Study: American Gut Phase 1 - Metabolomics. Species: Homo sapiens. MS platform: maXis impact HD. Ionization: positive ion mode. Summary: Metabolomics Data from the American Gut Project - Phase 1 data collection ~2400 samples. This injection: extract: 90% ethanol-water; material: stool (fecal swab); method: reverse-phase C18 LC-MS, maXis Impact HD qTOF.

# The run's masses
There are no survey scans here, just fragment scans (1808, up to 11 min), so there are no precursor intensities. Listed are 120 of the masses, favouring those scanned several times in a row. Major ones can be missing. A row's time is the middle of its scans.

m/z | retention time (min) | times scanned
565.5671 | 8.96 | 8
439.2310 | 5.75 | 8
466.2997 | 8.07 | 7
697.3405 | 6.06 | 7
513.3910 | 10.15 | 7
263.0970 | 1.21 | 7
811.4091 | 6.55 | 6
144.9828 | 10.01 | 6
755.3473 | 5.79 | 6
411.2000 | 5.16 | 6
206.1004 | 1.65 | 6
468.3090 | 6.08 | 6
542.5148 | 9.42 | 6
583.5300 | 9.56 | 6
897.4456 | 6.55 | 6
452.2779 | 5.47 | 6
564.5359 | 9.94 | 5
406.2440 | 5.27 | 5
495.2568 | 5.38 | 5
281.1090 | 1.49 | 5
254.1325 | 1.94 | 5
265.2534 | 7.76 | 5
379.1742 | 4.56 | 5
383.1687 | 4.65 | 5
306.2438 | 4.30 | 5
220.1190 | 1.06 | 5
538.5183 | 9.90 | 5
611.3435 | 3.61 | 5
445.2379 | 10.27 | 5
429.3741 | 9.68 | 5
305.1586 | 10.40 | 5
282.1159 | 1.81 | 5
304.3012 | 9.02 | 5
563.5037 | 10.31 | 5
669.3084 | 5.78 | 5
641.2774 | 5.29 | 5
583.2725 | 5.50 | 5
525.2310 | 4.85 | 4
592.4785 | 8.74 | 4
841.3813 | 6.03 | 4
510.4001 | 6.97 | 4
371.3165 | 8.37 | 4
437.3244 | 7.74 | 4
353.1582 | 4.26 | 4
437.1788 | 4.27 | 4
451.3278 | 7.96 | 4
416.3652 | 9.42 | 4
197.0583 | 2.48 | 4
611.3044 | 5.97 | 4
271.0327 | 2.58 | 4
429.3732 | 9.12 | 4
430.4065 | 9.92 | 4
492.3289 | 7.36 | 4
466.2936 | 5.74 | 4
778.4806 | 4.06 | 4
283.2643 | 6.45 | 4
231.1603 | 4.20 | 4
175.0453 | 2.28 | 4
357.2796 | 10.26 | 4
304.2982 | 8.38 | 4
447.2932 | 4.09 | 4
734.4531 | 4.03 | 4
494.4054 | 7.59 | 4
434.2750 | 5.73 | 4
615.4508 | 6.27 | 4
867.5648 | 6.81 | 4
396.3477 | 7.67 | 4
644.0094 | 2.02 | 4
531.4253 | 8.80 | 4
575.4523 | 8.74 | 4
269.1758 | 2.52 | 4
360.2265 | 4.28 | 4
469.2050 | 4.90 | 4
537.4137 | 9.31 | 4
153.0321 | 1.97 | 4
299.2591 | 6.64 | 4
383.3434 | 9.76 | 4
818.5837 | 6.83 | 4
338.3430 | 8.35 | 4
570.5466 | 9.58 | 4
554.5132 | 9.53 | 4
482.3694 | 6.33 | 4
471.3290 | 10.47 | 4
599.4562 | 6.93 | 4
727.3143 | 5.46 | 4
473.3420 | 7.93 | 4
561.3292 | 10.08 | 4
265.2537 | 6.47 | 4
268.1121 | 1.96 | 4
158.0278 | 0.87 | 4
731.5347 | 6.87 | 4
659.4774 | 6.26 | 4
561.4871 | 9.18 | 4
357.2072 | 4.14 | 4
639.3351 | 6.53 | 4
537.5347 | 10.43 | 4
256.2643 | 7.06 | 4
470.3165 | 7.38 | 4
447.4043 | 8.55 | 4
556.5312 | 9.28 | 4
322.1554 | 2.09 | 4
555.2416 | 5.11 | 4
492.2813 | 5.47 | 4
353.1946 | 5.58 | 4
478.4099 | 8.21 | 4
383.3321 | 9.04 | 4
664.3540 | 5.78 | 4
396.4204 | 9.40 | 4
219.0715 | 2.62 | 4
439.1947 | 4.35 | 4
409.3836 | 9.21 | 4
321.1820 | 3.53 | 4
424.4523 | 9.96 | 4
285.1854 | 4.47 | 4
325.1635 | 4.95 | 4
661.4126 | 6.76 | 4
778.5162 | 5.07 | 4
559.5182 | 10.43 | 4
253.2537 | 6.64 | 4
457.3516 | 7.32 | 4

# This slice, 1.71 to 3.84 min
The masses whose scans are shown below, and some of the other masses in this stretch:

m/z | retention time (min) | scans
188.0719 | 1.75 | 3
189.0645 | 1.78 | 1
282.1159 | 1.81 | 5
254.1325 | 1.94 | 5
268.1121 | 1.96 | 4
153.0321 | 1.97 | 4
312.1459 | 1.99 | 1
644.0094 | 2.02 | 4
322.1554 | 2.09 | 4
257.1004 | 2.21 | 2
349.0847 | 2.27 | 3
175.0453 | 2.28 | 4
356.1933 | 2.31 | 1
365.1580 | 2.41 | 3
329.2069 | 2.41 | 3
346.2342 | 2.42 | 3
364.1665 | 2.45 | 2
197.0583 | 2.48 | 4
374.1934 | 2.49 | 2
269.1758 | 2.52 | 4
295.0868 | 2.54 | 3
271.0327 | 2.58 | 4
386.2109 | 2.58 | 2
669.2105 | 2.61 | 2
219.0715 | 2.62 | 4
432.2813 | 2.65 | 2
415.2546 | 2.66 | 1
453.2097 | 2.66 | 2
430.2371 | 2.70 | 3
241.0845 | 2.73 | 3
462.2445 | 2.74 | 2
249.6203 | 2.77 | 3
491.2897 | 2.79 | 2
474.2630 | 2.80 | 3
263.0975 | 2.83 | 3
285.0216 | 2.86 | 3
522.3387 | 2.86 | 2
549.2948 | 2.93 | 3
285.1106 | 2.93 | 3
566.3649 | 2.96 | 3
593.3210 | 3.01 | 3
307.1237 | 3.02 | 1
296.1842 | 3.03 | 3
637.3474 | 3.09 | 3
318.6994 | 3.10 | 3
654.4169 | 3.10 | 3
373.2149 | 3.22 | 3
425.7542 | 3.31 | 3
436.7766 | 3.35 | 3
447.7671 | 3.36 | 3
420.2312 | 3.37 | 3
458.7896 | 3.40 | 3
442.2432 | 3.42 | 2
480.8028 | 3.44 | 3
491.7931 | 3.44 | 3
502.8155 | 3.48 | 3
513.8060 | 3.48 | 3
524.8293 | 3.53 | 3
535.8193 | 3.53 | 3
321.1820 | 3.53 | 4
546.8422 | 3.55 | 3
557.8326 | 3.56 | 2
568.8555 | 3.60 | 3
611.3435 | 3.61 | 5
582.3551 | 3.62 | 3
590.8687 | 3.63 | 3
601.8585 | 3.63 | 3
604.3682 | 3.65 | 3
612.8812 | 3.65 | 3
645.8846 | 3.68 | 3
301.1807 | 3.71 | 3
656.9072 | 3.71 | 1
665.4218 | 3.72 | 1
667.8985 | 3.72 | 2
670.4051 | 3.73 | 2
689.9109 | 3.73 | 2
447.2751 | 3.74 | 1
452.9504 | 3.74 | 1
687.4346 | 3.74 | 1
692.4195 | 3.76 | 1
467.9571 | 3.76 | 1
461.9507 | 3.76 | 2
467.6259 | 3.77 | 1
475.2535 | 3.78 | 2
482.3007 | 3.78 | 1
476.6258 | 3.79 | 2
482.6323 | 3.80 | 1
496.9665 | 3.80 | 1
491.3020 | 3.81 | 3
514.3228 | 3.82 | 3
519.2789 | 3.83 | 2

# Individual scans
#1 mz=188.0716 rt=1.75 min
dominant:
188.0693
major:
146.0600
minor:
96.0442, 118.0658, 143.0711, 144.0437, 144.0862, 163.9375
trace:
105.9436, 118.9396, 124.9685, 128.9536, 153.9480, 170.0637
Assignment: Ion formula C11H10NO2+; adduct and structure open. Confidence 0.95.
Peak assignments:
- 96.0442 C5H6NO+ (loss of C6H4O)
- 118.0658 C8H8N+ (loss of C3H2O2)
- 144.0437 C9H6NO+ (loss of C2H4O)
- 146.0600 C9H8NO+ (loss of C2H2O)
- 188.0693 C11H10NO2+ (precursor)

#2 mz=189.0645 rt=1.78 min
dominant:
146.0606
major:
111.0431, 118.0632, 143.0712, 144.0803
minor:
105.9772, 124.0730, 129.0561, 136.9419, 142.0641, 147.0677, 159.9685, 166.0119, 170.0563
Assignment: Ion formula probably C10H9N2O2+. This spectrum alone may not be enough to confirm it.

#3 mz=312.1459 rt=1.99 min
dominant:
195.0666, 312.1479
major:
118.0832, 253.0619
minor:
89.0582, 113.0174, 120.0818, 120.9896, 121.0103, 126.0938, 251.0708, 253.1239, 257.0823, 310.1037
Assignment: Ion formula probably C15H22NO6+. This scan alone may not settle the call.

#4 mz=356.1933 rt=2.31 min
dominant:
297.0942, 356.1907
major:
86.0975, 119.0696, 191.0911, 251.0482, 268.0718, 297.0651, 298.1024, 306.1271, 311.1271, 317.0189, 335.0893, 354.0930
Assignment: Small ions: 119.0696 C5H11O3+. Formula: undetermined. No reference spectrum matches.

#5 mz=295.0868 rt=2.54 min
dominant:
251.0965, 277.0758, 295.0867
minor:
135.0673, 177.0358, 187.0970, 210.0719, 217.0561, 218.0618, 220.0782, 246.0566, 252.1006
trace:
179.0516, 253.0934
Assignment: Likely formula C12H14N4O3S ([M+H]+, ion C12H15N4O3S+). Confidence 0.92.
Peak assignments:
- 177.0358 C10H9OS+
- 179.0516 C10H11OS+
- 187.0970 C10H11N4+
- 246.0566 C11H10N4OS+•
- 251.0965 C11H15N4OS+ (loss of CO2)
- 277.0758 C12H13N4O2S+ (loss of H2O)
- 295.0867 C12H15N4O3S+ (precursor)

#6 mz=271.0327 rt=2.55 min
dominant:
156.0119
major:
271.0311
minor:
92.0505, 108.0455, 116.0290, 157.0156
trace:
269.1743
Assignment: [M+H]+, C9H10N4O2S2, c1(NS(=O)(=O)c2ccc(N)cc2)nnc(C)s1, sulfamethizole [level 2]. Belongs to Benzenoids > Benzene and substituted derivatives.
Peak assignments:
- 156.0119 C6H6NO2S+
- 271.0311 C9H11N4O2S2+ (precursor)

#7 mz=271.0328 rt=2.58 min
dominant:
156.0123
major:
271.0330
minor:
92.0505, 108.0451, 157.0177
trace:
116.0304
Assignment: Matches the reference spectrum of sulfamethizole. Formula C9H10N4O2S2, ion [M+H]+, structure Cc1nnc(NS(=O)(=O)c2ccc(N)cc2)s1. (Benzene and substituted derivatives).
Peak assignments:
- 108.0451 C6H6NO+
- 271.0330 C9H11N4O2S2+ (precursor)

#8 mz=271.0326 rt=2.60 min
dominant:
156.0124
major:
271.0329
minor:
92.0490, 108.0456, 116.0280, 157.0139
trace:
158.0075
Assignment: [M+H]+ of sulfamethizole (C9H10N4O2S2); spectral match. Cc1nnc(NS(=O)(=O)c2ccc(N)cc2)s1 Stereochemistry is not determined.
Peak assignments:
- 92.0490 C6H6N+
- 116.0280 C3H6N3S+
- 271.0329 C9H11N4O2S2+ (precursor)

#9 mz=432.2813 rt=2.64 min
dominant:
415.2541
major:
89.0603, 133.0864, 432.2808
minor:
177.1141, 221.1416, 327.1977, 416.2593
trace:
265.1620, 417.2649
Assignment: Ion formula C18H42NO10+; adduct and structure open. Confidence 1.00. Likely class: Organooxygen compounds.
Peak assignments:
- 89.0603 C4H9O2+
- 177.1141 C11H15NO+•
- 415.2541 C18H39O10+ (loss of NH3)
- 432.2808 C18H42NO10+ (precursor)

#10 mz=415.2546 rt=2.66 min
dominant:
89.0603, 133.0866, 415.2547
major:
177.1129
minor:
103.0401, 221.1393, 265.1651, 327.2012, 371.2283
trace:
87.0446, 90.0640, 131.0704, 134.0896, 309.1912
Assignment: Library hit: Nonaethylene glycol; C18H38O10; [M+H]+; OCCOCCOCCOCCOCCOCCOCCOCCOCCO. Isomers are not excluded.
Peak assignments:
- 87.0446 C4H7O2+
- 89.0603 C4H9O2+
- 131.0704 C6H11O3+
- 177.1129 C8H17O4+
- 221.1393 C10H21O5+
- 265.1651 C12H25O6+
- 309.1912 C14H29O7+
- 327.2012 C14H31O8+ (loss of C4H8O2)
- 371.2283 C16H35O9+ (loss of C2H4O)
- 415.2547 C18H39O10+ (precursor)

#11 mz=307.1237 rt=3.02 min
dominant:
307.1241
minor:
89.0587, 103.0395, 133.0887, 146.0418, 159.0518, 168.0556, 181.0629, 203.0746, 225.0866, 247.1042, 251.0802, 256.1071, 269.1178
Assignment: Small ions: 103.0395 C4H7O3+, 89.0587 C4H9O2+. Often a marker: 89.0587 (polyethylene glycol unit); isomers are possible. Formula: undetermined. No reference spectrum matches.

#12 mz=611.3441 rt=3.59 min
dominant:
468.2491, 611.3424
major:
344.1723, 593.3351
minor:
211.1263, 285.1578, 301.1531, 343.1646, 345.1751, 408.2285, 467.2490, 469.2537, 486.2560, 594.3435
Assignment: Likely formula C33H46N4O7 ([M+H]+, ion C33H47N4O7+). Confidence 0.94. Likely class: Tetrapyrroles and derivatives.
Peak assignments:
- 285.1578 C17H21N2O2+
- 301.1531 C17H21N2O3+
- 343.1646 C19H23N2O4+
- 344.1723 C19H24N2O4+•
- 345.1751 C14H25N4O6+
- 408.2285 C24H30N3O3+
- 467.2490 C22H35N4O7+
- 468.2491 C26H34N3O5+
- 486.2560 C26H36N3O6+
- 593.3351 C33H45N4O6+ (loss of H2O)
- 594.3435 C33H46N4O6+•
- 611.3424 C33H47N4O7+ (precursor)
Ranked candidates for C33H46N4O7 [M+H]+:
- CCC1C(C=C2NC(Cc3[nH]c(CC4NC(=O)C(C(C)O)=C4C)c(C)c3CCC(=O)O)=C(CCC(=O)O)C2C)NC(=O)C1C, p=6%
- CC=C1C(O)NC(Cc2[nH]c(C=c3[nH]c(=C(O)C4NC(=O)C(C)C4CC)c(C)c3CCC(=O)O)c(CCC(=O)O)c2C)C1C, p=6%
- not listed, p=88%

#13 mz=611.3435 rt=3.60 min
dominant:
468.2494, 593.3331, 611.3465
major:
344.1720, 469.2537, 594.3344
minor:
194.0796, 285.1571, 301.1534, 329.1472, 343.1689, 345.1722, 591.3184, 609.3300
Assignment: Likely formula C33H46N4O7 ([M+H]+, ion C33H47N4O7+). Confidence 0.94. Likely class: Tetrapyrroles and derivatives.
Peak assignments:
- 285.1571 C14H23NO5+•
- 301.1534 C17H21N2O3+
- 329.1472 C18H21N2O4+
- 343.1689 C24H23O2+
- 344.1720 C19H24N2O4+•
- 468.2494 C26H34N3O5+
- 593.3331 C33H45N4O6+ (loss of H2O)
- 611.3465 C33H47N4O7+ (precursor)
Ranked candidates for C33H46N4O7 [M+H]+:
- CCC1C(C=C2NC(Cc3[nH]c(CC4NC(=O)C(C(C)O)=C4C)c(C)c3CCC(=O)O)=C(CCC(=O)O)C2C)NC(=O)C1C, p=6%
- CC=C1C(O)NC(Cc2[nH]c(C=c3[nH]c(=C(O)C4NC(=O)C(C)C4CC)c(C)c3CCC(=O)O)c(CCC(=O)O)c2C)C1C, p=6%
- not listed, p=88%

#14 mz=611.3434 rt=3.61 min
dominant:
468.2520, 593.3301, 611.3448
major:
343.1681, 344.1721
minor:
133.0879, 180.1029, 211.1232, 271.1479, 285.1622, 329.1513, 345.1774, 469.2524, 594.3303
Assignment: Likely formula C33H46N4O7 ([M+H]+, ion C33H47N4O7+). Confidence 0.94. Likely class: Tetrapyrroles and derivatives.
Peak assignments:
- 211.1232 C14H15N2+
- 285.1622 C22H21+
- 343.1681 C24H23O2+
- 344.1721 C19H24N2O4+•
- 468.2520 C31H34NO3+
- 593.3301 C33H45N4O6+ (loss of H2O)
- 611.3448 C33H47N4O7+ (precursor)

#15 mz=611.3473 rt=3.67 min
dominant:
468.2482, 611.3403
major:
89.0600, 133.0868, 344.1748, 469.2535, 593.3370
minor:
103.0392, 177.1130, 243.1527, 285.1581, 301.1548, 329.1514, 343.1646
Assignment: Likely formula C33H46N4O7 ([M+H]+, ion C33H47N4O7+). Confidence 0.92. Likely class: Tetrapyrroles and derivatives.
Peak assignments:
- 103.0392 C4H7O3+
- 285.1581 C17H21N2O2+
- 301.1548 C17H21N2O3+
- 343.1646 C19H23N2O4+
- 344.1748 C22H22N3O+
- 468.2482 C26H34N3O5+
- 611.3403 C33H47N4O7+ (precursor)

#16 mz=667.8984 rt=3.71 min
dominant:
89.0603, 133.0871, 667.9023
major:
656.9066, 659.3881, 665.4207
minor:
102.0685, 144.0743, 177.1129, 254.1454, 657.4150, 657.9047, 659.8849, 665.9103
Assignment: Small ions: 89.0603 C4H9O2+. Often a marker: 89.0603 (polyethylene glycol unit); isomers are possible. Formula: undetermined. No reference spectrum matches.

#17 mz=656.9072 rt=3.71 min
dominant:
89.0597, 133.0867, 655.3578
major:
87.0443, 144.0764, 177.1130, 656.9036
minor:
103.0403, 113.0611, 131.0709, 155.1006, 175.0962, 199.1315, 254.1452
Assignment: Small ions: 131.0709 C6H11O3+, 89.0597 C4H9O2+, 87.0443 C4H7O2+. Often a marker: 89.0597 (polyethylene glycol unit); isomers are possible. Formula: undetermined. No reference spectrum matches.

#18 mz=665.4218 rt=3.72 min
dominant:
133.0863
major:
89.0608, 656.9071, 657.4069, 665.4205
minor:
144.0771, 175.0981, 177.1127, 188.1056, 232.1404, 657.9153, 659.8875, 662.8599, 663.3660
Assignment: Ion formula probably C32H66KO11+. This scan alone may not settle the call.

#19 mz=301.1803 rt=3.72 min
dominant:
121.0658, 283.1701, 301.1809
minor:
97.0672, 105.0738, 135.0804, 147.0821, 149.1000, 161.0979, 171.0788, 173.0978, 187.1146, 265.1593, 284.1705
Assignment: Ion formula C19H25O3+; adduct and structure open. This scan alone may not settle the call.

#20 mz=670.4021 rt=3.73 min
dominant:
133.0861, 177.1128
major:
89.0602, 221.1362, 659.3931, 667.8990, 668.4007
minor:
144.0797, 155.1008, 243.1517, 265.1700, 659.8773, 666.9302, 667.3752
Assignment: Ion formula probably C31H60NO14+. This scan alone may not settle the call.

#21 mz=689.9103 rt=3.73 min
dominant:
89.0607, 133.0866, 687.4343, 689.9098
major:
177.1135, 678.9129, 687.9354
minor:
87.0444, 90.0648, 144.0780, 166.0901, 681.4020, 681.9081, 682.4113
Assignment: Small ions: 87.0444 C4H7O2+. Formula: undetermined. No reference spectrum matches.

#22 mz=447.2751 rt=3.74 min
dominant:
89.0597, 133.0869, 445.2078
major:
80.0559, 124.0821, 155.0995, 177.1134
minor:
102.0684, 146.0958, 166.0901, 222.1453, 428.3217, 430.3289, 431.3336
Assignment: Ion formula probably C26H39O6+. This scan alone may not settle the call.

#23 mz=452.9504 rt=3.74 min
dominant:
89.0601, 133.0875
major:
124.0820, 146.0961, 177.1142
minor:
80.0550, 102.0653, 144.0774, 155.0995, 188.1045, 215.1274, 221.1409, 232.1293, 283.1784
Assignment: Small ions: 146.0961 C10H12N+, 102.0653 C3H8N3O+, 89.0601 C4H9O2+. Often a marker: 89.0601 (polyethylene glycol unit); isomers are possible. Candidate ion formulas, none certain: C12H17BrCl2KN4O3+ 0.29. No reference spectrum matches.

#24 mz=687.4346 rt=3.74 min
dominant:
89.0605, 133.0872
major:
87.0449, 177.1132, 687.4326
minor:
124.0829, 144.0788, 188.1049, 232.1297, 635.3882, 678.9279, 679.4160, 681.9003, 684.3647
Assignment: Small ions: 87.0449 C4H7O2+. Formula: undetermined. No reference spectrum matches.

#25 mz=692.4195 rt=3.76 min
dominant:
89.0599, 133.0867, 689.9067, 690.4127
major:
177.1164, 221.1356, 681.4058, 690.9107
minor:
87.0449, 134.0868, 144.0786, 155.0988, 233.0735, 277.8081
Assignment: Ion formula probably C34H62NO13+. This scan alone may not settle the call.

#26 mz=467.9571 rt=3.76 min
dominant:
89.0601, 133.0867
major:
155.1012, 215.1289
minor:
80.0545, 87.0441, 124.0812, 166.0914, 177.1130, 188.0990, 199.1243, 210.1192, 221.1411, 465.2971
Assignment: Small ions: 89.0601 C4H9O2+, 87.0441 C4H7O2+. Often a marker: 89.0601 (polyethylene glycol unit); isomers are possible. Formula: undetermined. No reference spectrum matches.

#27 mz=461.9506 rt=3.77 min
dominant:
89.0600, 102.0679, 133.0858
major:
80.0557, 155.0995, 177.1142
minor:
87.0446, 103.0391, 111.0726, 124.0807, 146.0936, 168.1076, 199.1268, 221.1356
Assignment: Small ions: 103.0391 C4H7O3+, 89.0600 C4H9O2+, 87.0446 C4H7O2+. Often a marker: 89.0600 (polyethylene glycol unit); isomers are possible. Formula: undetermined. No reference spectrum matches.

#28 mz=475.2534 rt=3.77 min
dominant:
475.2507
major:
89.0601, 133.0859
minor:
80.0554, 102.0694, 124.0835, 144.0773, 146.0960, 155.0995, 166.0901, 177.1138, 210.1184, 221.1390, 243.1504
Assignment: Small ions: 146.0960 C10H12N+, 89.0601 C4H9O2+. Often a marker: 89.0601 (polyethylene glycol unit); isomers are possible. Formula: undetermined. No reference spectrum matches.

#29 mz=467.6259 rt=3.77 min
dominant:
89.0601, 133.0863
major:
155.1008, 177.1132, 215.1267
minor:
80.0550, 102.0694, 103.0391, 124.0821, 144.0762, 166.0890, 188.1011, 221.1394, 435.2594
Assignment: Small ions: 144.0762 C5H10N3O2+, 103.0391 C4H7O3+, 89.0601 C4H9O2+. Often a marker: 89.0601 (polyethylene glycol unit); isomers are possible. Formula: undetermined. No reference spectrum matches.

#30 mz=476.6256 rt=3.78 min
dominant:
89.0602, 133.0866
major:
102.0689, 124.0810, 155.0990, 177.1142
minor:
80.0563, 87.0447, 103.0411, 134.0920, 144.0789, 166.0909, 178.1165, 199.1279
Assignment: Small ions: 89.0602 C4H9O2+, 87.0447 C4H7O2+. Often a marker: 89.0602 (polyethylene glycol unit); isomers are possible. Formula: undetermined. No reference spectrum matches.

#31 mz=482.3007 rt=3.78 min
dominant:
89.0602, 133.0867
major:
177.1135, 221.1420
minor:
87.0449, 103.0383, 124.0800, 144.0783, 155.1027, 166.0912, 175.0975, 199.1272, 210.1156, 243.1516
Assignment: Small ions: 103.0383 C4H7O3+, 89.0602 C4H9O2+. Often a marker: 89.0602 (polyethylene glycol unit); isomers are possible. Formula: undetermined. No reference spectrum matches.

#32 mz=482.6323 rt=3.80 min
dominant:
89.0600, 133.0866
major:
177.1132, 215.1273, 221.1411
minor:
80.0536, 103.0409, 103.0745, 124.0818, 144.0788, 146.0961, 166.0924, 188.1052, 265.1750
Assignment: Small ions: 146.0961 C10H12N+, 89.0600 C4H9O2+. Often a marker: 89.0600 (polyethylene glycol unit); isomers are possible. Formula: undetermined. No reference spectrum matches.

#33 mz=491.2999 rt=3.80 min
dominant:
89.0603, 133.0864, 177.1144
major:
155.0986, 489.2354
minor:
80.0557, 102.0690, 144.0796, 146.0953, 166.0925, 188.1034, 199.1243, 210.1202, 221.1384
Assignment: Ion formula probably C28H43O7+. This ion alone may not settle the call.

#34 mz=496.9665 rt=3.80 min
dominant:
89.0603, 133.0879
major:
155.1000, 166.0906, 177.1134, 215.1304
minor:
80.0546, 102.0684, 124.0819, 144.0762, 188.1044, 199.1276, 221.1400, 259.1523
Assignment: Small ions: 144.0762 C5H10N3O2+, 89.0603 C4H9O2+. Often a marker: 89.0603 (polyethylene glycol unit); isomers are possible. Formula: undetermined. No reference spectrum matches.

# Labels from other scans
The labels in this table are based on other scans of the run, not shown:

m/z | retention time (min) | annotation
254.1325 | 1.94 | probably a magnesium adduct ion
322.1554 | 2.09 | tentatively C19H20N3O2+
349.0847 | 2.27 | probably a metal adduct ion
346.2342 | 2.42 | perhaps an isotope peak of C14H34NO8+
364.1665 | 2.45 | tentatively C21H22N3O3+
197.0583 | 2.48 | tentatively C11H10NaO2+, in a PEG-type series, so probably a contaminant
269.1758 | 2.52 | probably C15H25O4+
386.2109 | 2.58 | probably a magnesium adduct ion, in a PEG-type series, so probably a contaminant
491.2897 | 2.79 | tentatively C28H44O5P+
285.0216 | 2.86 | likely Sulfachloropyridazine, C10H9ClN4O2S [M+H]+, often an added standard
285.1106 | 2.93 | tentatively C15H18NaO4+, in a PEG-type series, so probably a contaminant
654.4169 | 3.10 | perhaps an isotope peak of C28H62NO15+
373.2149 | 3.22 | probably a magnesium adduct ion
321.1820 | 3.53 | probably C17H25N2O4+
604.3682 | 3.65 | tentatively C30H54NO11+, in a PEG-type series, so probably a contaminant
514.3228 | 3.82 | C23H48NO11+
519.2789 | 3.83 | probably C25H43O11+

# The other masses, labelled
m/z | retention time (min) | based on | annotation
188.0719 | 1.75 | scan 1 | C11H10NO2+
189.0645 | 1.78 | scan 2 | tentatively C10H9N2O2+
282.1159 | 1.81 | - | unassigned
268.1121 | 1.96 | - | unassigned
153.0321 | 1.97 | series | probably an ethoxylated polymer, in a series with steps of C2H4O
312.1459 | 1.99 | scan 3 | tentatively C15H22NO6+
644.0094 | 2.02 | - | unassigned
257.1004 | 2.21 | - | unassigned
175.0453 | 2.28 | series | probably an ethoxylated polymer, in a series with steps of C2H4O
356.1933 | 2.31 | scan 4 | unassigned
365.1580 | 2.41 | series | probably an ethoxylated polymer, in a series with steps of C2H4O
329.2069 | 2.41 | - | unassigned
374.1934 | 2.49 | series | probably an ethoxylated polymer, in a series with steps of C2H4O
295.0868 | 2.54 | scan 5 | probably C12H14N4O3S [M+H]+
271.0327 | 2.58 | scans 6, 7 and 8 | putatively sulfamethizole, C9H10N4O2S2 [M+H]+, often an added standard
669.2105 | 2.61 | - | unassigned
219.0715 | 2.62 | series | probably an ethoxylated polymer, in a series with steps of C2H4O
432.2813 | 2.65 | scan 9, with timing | probably [M+NH4]+ of the molecule that gives 415.2546 (putatively Nonaethylene glycol), usually a lab contaminant
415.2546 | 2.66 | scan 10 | putatively Nonaethylene glycol, C18H38O10 [M+H]+, usually a lab contaminant
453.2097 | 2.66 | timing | probably [M+K]+ of the molecule that gives 415.2546 (putatively Nonaethylene glycol), usually a lab contaminant
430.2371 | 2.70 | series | probably an ethoxylated polymer, in a series with steps of C2H4O
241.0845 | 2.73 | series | probably an ethoxylated polymer, in a series with steps of C2H4O
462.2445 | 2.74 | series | probably an ethoxylated polymer, in a series with steps of C2H4O
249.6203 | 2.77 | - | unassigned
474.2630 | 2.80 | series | probably an ethoxylated polymer, in a series with steps of C2H4O
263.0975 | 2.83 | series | probably an ethoxylated polymer, in a series with steps of C2H4O
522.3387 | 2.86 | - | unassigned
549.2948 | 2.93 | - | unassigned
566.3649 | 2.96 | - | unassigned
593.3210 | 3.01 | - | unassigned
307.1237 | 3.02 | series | probably an ethoxylated polymer, in a series with steps of C2H4O
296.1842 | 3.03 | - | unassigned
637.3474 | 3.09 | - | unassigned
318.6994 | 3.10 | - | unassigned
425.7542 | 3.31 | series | probably an ethoxylated polymer, in a series with steps of C2H4O
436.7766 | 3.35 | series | probably an ethoxylated polymer, in a series with steps of C2H4O
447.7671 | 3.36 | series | probably an ethoxylated polymer, in a series with steps of C2H4O
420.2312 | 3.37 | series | probably an ethoxylated polymer, in a series with steps of C2H4O
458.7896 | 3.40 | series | probably an ethoxylated polymer, in a series with steps of C2H4O
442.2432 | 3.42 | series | probably an ethoxylated polymer, in a series with steps of C2H4O
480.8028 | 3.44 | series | probably an ethoxylated polymer, in a series with steps of C2H4O
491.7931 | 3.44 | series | probably an ethoxylated polymer, in a series with steps of C2H4O
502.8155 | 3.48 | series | probably an ethoxylated polymer, in a series with steps of C2H4O
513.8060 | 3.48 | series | probably an ethoxylated polymer, in a series with steps of C2H4O
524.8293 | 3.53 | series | probably an ethoxylated polymer, in a series with steps of C2H4O
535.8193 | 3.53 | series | probably an ethoxylated polymer, in a series with steps of C2H4O
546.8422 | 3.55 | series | probably an ethoxylated polymer, in a series with steps of C2H4O
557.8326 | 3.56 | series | probably an ethoxylated polymer, in a series with steps of C2H4O
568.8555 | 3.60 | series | probably an ethoxylated polymer, in a series with steps of C2H4O
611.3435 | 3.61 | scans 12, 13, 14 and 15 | probably C33H46N4O7 [M+H]+
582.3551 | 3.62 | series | probably an ethoxylated polymer, in a series with steps of C2H4O
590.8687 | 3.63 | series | probably an ethoxylated polymer, in a series with steps of C2H4O
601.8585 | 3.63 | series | probably an ethoxylated polymer, in a series with steps of C2H4O
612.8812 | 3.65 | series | probably an ethoxylated polymer, in a series with steps of C2H4O
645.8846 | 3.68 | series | probably an ethoxylated polymer, in a series with steps of C2H4O
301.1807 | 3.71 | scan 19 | probably C19H25O3+
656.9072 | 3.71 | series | probably an ethoxylated polymer, in a series with steps of C2H4O
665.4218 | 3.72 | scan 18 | tentatively C32H66KO11+
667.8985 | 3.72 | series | probably an ethoxylated polymer, in a series with steps of C2H4O
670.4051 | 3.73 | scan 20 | tentatively C31H60NO14+, in a PEG-type series, so probably a contaminant
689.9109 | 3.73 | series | probably an ethoxylated polymer, in a series with steps of C2H4O
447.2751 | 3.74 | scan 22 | tentatively C26H39O6+, in a PEG-type series, so probably a contaminant
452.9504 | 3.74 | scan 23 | unassigned
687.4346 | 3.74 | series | probably an ethoxylated polymer, in a series with steps of C2H4O
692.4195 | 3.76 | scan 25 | tentatively C34H62NO13+, in a PEG-type series, so probably a contaminant
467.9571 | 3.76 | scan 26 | unassigned
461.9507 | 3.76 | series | probably an ethoxylated polymer, in a series with steps of C2H4O
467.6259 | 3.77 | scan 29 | unassigned
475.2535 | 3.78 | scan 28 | unassigned
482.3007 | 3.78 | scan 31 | unassigned
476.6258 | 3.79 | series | probably an ethoxylated polymer, in a series with steps of C2H4O
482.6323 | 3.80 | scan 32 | unassigned
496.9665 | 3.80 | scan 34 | unassigned
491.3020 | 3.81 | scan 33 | tentatively C28H43O7+, in a PEG-type series, so probably a contaminant

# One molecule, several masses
- At 2.66 min, 3 masses probably come from one molecule, putatively Nonaethylene glycol (C18H38O10), usually a lab contaminant: 415.2546 [M+H]+, 432.2813 [M+NH4]+ and 453.2097 [M+K]+.